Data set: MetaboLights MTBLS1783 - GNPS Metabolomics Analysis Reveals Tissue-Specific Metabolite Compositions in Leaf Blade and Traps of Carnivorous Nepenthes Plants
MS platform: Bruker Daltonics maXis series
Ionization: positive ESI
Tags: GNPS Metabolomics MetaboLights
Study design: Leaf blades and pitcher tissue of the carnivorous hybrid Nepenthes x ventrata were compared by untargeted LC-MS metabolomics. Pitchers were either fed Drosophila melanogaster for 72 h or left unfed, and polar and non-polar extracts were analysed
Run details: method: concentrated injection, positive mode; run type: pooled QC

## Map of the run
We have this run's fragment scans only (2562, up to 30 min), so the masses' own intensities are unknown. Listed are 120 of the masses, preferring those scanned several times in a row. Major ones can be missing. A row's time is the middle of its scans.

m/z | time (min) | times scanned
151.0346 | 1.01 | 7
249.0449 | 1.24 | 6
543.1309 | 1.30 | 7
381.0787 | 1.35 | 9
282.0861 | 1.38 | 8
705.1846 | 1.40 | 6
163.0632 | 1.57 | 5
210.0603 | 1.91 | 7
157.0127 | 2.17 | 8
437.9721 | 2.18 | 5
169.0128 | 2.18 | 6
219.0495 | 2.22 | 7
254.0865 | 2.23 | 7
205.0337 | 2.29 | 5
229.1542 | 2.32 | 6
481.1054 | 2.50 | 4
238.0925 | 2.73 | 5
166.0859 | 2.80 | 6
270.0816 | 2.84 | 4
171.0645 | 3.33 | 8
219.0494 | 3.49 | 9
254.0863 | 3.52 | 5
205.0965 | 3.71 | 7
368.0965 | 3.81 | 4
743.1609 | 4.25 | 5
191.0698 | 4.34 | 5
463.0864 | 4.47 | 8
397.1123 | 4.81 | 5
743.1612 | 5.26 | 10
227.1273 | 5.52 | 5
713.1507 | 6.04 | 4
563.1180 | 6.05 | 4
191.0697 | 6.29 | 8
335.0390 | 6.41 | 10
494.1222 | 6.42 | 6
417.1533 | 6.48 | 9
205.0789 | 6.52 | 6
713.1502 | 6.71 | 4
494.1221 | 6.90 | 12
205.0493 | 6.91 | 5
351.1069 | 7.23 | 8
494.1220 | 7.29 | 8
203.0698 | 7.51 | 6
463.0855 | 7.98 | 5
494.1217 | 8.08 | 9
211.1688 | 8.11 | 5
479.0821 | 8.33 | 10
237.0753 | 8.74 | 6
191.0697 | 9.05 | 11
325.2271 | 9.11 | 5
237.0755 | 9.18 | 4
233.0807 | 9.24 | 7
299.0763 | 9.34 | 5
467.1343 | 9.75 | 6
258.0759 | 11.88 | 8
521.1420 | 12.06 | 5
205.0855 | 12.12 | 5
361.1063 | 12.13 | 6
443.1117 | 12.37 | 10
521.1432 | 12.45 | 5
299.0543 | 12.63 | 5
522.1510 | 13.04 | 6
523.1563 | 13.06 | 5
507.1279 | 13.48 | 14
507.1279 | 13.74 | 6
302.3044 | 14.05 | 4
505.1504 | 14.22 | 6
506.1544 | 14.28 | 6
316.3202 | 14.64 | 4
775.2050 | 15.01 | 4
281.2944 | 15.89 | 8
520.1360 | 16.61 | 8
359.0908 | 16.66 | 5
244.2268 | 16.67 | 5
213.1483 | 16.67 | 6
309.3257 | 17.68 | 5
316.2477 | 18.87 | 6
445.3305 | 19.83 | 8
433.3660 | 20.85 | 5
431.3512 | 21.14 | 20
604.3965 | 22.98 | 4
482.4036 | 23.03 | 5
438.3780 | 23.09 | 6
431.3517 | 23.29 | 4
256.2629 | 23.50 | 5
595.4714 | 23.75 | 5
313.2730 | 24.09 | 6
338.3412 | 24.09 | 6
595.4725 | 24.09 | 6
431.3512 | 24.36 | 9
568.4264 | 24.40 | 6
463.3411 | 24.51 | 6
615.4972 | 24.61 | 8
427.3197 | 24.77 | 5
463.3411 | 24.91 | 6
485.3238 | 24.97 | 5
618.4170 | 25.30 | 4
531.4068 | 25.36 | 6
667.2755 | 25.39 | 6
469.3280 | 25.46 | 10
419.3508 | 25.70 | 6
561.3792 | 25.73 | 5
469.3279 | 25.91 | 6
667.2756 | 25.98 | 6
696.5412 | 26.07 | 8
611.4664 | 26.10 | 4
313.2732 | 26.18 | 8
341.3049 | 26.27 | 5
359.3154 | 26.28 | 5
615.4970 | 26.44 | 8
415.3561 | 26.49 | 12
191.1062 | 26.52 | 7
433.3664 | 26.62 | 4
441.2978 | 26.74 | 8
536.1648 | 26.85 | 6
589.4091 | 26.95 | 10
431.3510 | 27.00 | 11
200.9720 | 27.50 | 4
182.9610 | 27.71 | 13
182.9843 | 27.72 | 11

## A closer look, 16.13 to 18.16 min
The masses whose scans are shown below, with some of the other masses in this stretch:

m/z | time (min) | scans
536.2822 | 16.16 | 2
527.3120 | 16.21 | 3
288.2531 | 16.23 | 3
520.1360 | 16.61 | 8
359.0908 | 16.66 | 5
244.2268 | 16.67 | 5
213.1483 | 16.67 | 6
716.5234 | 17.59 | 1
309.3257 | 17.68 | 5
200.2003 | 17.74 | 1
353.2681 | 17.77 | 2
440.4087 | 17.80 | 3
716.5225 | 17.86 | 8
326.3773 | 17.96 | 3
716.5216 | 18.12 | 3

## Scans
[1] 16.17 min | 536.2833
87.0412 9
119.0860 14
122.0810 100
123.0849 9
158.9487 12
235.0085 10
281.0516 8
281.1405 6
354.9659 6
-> Fragments with one fitting formula: 122.0810 C4H12NO3+, 119.0860 C9H11+. No formula scored well. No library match.

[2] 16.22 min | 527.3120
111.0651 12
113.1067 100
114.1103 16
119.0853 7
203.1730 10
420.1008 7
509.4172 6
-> Fragments with one fitting formula: 119.0853 C9H11+, 113.1067 C6H13N2+. No formula scored well. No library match.

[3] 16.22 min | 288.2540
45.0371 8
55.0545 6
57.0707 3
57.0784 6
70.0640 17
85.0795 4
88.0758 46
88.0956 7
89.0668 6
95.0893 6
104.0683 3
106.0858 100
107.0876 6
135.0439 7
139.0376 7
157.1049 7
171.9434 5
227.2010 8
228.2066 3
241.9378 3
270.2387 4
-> [M+H]+ of C16H33NO3; a weak lead is Lauryl diethanolamide, CCCCCCCCCCCC(=O)N(CCO)CCO or something close to it. This scan alone may not settle the call.
Assigned peaks: 227.2010 = C14H27O2+; 106.0858 = C4H12NO2+; 88.0758 = C4H10NO+; 55.0545 = C4H7+

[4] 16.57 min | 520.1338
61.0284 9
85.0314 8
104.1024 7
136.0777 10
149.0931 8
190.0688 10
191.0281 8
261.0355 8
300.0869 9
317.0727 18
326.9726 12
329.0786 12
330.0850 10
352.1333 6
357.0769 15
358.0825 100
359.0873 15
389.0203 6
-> Neutral losses: C6H10O5 to 358.0825. Fragments with one fitting formula: 61.0284 C2H5O2+. No formula scored well. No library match.

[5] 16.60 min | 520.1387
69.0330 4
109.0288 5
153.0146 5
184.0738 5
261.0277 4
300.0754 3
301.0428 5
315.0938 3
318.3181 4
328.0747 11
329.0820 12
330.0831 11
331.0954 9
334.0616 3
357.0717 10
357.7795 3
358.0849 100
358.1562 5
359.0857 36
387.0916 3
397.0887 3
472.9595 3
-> Neutral losses: C6H10O5 to 358.0849. Fragments with one fitting formula: 109.0288 C6H5O2+. No formula scored well. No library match.

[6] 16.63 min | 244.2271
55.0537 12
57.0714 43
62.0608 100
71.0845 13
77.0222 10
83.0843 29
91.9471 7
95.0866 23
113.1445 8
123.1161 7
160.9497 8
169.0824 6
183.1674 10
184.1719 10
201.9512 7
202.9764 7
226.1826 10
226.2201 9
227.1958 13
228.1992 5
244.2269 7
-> N-acylethanolamine; NAE 12:0; C14H29NO2; [M+H]+.
Assigned peaks: 244.2269 = C14H30NO2+ precursor; 123.1161 = C9H15+; 71.0845 = C5H11+; 62.0608 = C2H8NO+; 55.0537 = C4H7+

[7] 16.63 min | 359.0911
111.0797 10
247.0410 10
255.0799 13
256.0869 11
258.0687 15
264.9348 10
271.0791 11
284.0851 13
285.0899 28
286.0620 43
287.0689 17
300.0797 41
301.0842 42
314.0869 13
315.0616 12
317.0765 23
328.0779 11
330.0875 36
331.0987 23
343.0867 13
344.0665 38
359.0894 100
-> Best ion formula, uncertain: C22H15O5+.

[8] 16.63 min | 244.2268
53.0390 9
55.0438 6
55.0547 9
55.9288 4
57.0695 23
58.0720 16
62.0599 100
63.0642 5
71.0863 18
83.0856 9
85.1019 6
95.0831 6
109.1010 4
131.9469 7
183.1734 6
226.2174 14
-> Level 3: NAE 12:0 | C14H29NO2 | [M+H]+.
Assigned peaks: 183.1734 = C12H23O+; 109.1010 = C8H13+; 85.1019 = C6H13+; 83.0856 = C6H11+; 71.0863 = C5H11+; 62.0599 = C2H8NO+; 57.0695 = C4H9+; 55.0547 = C4H7+; 53.0390 = C4H5+

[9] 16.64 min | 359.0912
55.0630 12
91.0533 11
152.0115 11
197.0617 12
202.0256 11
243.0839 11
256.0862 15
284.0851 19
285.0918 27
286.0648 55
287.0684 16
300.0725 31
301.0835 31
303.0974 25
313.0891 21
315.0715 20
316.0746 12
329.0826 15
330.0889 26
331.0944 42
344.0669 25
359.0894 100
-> Best ion formula, uncertain: C22H15O5+. This scan alone may not settle the call.

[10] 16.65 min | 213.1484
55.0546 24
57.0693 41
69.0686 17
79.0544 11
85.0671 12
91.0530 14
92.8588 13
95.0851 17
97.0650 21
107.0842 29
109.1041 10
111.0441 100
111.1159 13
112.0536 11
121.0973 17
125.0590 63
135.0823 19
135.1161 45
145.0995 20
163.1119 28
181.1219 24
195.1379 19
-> Ion formula C12H21O3+; adduct and structure open.
Assigned peaks: 195.1379 = C12H19O2+; 181.1219 = C11H17O2+; 163.1119 = C11H15O+; 135.1161 = C10H15+; 125.0590 = C7H9O2+; 111.1159 = C8H15+; 111.0441 = C6H7O2+; 97.0650 = C6H9O+; 95.0851 = C7H11+; 79.0544 = C6H7+; 57.0693 = C4H9+; 55.0546 = C4H7+

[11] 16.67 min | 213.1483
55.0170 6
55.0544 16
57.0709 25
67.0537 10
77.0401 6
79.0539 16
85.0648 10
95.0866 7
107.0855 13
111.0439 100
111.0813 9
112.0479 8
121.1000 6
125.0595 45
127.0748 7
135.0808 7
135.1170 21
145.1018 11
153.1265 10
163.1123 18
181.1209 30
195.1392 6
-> Likely formula C12H20O3 ([M+H]+, ion C12H21O3+).
Assigned peaks: 163.1123 = C11H15O+; 153.1265 = C10H17O+; 145.1018 = C11H13+; 135.1170 = C10H15+; 135.0808 = C9H11O+; 127.0748 = C7H11O2+; 125.0595 = C7H9O2+; 121.1000 = C9H13+; 111.0439 = C6H7O2+; 107.0855 = C8H11+; 85.0648 = C5H9O+; 79.0539 = C6H7+; 67.0537 = C5H7+; 55.0544 = C4H7+; 55.0170 = C3H3O+

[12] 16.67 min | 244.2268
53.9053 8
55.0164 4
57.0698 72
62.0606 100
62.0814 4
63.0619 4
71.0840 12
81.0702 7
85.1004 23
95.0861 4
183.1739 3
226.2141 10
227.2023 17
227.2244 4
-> N-lauroylethanolamine, C14H29NO2, [M+H]+, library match (level 2). SMILES CCCCCCCCCCCC(=O)NCCO Chain, branch and double-bond positions are not determined.
Assigned peaks: 183.1739 = C12H23O+; 95.0861 = C7H11+; 81.0702 = C6H9+; 62.0606 = C2H8NO+; 57.0698 = C4H9+

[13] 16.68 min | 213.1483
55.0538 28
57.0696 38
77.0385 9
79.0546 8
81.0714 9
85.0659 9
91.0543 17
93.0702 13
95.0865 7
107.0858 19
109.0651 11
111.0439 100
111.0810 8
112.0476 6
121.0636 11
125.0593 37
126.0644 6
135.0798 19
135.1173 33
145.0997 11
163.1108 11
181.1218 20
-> Likely formula C12H20O3 ([M+H]+, ion C12H21O3+).
Assigned peaks: 181.1218 = C11H17O2+; 163.1108 = C11H15O+; 135.1173 = C10H15+; 135.0798 = C9H11O+; 125.0593 = C7H9O2+; 111.0810 = C7H11O+; 111.0439 = C6H7O2+; 109.0651 = C7H9O+; 107.0858 = C8H11+; 93.0702 = C7H9+; 91.0543 = C7H7+; 79.0546 = C6H7+; 77.0385 = C6H5+; 57.0696 = C4H9+; 55.0538 = C4H7+

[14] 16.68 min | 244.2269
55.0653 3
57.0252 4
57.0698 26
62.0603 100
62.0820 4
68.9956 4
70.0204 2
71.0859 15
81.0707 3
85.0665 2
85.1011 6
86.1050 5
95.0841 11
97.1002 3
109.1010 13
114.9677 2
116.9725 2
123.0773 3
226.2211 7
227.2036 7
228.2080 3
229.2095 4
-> NAE 12:0, C14H29NO2, [M+H]+; N-acylethanolamine by its class-specific fragments.
Assigned peaks: 109.1010 = C8H13+; 85.1011 = C6H13+; 71.0859 = C5H11+; 62.0603 = C2H8NO+; 57.0698 = C4H9+

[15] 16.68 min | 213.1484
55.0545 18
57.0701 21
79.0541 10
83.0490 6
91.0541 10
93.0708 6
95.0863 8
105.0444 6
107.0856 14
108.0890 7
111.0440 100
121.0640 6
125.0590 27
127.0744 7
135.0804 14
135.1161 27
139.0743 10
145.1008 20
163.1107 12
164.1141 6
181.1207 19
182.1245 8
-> Likely formula C12H20O3 ([M+H]+, ion C12H21O3+).
Assigned peaks: 163.1107 = C11H15O+; 145.1008 = C11H13+; 139.0743 = C8H11O2+; 135.1161 = C10H15+; 135.0804 = C9H11O+; 127.0744 = C7H11O2+; 125.0590 = C7H9O2+; 111.0440 = C6H7O2+; 107.0856 = C8H11+; 95.0863 = C7H11+; 91.0541 = C7H7+; 83.0490 = C5H7O+; 79.0541 = C6H7+; 57.0701 = C4H9+; 55.0545 = C4H7+

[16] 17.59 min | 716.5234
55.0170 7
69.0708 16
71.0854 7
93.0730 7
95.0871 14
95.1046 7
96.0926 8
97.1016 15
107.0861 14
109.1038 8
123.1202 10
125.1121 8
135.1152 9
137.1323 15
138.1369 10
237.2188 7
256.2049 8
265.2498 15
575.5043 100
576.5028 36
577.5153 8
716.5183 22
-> Lipid: PE 34:2 (C39H74NO8P, [M+H]+). Sum composition; the individual chains are not resolved.
Assigned peaks: 716.5183 = C39H75NO8P+ precursor; 577.5153 = C37H69O4+; 575.5043 = C37H67O4+; 256.2049 = C18H26N+; 137.1323 = C10H17+; 107.0861 = C8H11+; 97.1016 = C7H13+; 71.0854 = C5H11+; 55.0170 = C3H3O+

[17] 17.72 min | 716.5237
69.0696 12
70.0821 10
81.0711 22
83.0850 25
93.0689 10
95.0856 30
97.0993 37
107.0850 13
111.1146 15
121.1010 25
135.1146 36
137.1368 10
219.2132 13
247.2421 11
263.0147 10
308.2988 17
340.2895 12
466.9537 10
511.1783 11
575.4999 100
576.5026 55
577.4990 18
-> Fragments are those of a phosphatidylethanolamine. Mass fits PE 34:2, C39H74NO8P, as [M+H]+.
Assigned peaks: 575.4999 = C37H67O4+; 247.2421 = C18H31+; 121.1010 = C9H13+; 107.0850 = C8H11+; 95.0856 = C7H11+; 93.0689 = C7H9+; 83.0850 = C6H11+; 69.0696 = C5H9+

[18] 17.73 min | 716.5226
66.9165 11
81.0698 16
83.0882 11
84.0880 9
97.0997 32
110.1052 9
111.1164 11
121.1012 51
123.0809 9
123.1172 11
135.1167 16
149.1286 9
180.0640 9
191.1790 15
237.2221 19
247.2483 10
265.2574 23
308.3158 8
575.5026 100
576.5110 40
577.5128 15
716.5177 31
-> [M+H]+ of PE 34:2, C39H74NO8P (rule-based lipid annotation). Only the total of carbons and double bonds is known.
Assigned peaks: 716.5177 = C39H75NO8P+ precursor; 576.5110 = C33H71NO4P+; 575.5026 = C37H67O4+; 191.1790 = C14H23+; 135.1167 = C10H15+; 123.1172 = C9H15+; 123.0809 = C8H11O+; 121.1012 = C9H13+; 111.1164 = C8H15+; 81.0698 = C6H9+

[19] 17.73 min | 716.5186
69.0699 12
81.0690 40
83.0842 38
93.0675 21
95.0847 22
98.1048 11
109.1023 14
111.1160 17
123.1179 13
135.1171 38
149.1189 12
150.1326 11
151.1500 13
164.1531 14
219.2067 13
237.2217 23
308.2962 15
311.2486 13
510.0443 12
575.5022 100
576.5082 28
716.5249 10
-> Lipid: PE 34:2 (C39H74NO8P, [M+H]+). Only the total of carbons and double bonds is known.
Assigned peaks: 716.5249 = C39H75NO8P+ precursor; 575.5022 = C37H67O4+; 237.2217 = C16H29O+; 149.1189 = C10H15N+•; 135.1171 = C10H15+; 111.1160 = C8H15+; 95.0847 = C7H11+; 81.0690 = C6H9+; 69.0699 = C5H9+

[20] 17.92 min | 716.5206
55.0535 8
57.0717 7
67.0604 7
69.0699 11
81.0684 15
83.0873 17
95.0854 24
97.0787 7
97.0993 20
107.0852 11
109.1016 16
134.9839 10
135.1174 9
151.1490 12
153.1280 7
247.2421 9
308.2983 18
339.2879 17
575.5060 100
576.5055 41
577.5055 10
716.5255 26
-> Fragments are those of a phosphatidylethanolamine. Mass fits PE 34:2, C39H74NO8P, as [M+H]+.
Assigned peaks: 716.5255 = C39H75NO8P+ precursor; 339.2879 = C21H39O3+; 247.2421 = C18H31+; 153.1280 = C10H17O+; 135.1174 = C10H15+; 134.9839 = C3H4O4P+; 109.1016 = C8H13+; 107.0852 = C8H11+; 95.0854 = C7H11+; 69.0699 = C5H9+; 55.0535 = C4H7+

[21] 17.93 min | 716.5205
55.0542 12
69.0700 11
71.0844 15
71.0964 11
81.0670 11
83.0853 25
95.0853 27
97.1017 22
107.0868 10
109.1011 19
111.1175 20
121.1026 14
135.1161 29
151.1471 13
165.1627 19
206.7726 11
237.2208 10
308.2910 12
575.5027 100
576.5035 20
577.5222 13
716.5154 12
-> phosphatidylethanolamine; PE 34:2; C39H74NO8P; [M+H]+.
Assigned peaks: 716.5154 = C39H75NO8P+ precursor; 575.5027 = C37H67O4+; 237.2208 = C16H29O+; 165.1627 = C12H21+; 151.1471 = C11H19+; 135.1161 = C10H15+; 111.1175 = C8H15+; 109.1011 = C8H13+; 97.1017 = C7H13+; 95.0853 = C7H11+; 83.0853 = C6H11+; 71.0844 = C5H11+; 69.0700 = C5H9+; 55.0542 = C4H7+

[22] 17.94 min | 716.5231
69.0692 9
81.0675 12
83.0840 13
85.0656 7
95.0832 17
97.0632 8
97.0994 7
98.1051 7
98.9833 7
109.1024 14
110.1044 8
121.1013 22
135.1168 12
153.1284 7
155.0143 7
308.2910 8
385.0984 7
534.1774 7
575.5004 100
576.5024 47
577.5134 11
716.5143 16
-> Lipid: PE 34:2 (C39H74NO8P, [M+H]+).
Assigned peaks: 716.5143 = C39H75NO8P+ precursor; 575.5004 = C37H67O4+; 135.1168 = C10H15+; 121.1013 = C9H13+; 98.9833 = H4O4P+; 85.0656 = C5H9O+; 69.0692 = C5H9+

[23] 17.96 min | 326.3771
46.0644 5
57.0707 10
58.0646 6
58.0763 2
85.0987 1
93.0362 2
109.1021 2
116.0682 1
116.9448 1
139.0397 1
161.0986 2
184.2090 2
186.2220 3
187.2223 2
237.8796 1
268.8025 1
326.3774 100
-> Ion formula C22H48N+; adduct and structure open.
Assigned peaks: 326.3774 = C22H48N+ precursor; 186.2220 = C12H28N+; 58.0646 = C3H8N+; 57.0707 = C4H9+; 46.0644 = C2H8N+

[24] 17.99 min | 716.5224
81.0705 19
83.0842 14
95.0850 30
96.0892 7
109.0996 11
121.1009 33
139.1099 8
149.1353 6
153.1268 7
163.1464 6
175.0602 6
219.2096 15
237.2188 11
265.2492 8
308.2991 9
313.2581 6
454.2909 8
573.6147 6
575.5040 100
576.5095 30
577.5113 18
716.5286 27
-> PE 34:2, C39H74NO8P, [M+H]+; phosphatidylethanolamine by its class-specific fragments.
Assigned peaks: 716.5286 = C39H75NO8P+ precursor; 575.5040 = C37H67O4+; 454.2909 = C21H45NO7P+; 219.2096 = C16H27+; 175.0602 = C7H11O5+; 153.1268 = C10H17O+; 121.1009 = C9H13+; 95.0850 = C7H11+; 81.0705 = C6H9+

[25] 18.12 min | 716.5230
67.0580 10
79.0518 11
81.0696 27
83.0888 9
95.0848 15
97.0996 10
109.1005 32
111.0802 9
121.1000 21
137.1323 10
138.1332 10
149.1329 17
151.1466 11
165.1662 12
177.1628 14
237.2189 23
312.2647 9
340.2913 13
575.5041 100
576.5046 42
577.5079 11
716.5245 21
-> phosphatidylethanolamine; PE 34:2; C39H74NO8P; [M+H]+. Sum composition; the individual chains are not resolved.
Assigned peaks: 716.5245 = C39H75NO8P+ precursor; 575.5041 = C37H67O4+; 177.1628 = C13H21+; 149.1329 = C11H17+; 137.1323 = C10H17+; 121.1000 = C9H13+; 111.0802 = C7H11O+; 109.1005 = C8H13+; 95.0848 = C7H11+; 81.0696 = C6H9+

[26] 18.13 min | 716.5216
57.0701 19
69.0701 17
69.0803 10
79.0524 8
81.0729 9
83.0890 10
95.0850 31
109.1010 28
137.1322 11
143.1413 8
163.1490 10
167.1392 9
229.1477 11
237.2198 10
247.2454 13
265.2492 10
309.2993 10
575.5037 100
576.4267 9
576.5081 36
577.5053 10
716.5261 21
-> phosphatidylethanolamine; PE 34:2; C39H74NO8P; [M+H]+.
Assigned peaks: 716.5261 = C39H75NO8P+ precursor; 575.5037 = C37H67O4+; 237.2198 = C16H29O+; 137.1322 = C10H17+; 109.1010 = C8H13+; 95.0850 = C7H11+; 69.0701 = C5H9+; 57.0701 = C4H9+

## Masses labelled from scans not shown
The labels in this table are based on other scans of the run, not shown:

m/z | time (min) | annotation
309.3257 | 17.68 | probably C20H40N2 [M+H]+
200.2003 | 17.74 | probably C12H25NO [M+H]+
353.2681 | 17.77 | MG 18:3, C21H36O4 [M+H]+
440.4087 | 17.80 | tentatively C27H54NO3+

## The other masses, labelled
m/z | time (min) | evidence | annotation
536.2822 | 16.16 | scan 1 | unlabelled
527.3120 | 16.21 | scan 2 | unlabelled
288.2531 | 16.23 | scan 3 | tentatively Lauryl diethanolamide or an isomer, C16H33NO3 [M+H]+, usually a lab contaminant
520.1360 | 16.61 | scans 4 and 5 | unlabelled
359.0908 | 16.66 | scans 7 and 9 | tentatively C22H15O5+
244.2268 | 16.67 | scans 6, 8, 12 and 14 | NAE 12:0, C14H29NO2 [M+H]+
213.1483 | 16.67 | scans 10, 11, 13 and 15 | probably C12H20O3 [M+H]+
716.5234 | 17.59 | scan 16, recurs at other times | PE 34:2, C39H74NO8P [M+H]+ (perhaps background, or a peak's tail)
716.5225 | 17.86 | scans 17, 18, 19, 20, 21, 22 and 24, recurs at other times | PE 34:2, C39H74NO8P [M+H]+ (perhaps background, or a peak's tail)
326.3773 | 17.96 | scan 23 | C22H48N+
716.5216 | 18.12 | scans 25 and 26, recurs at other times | PE 34:2, C39H74NO8P [M+H]+ (perhaps background, or a peak's tail)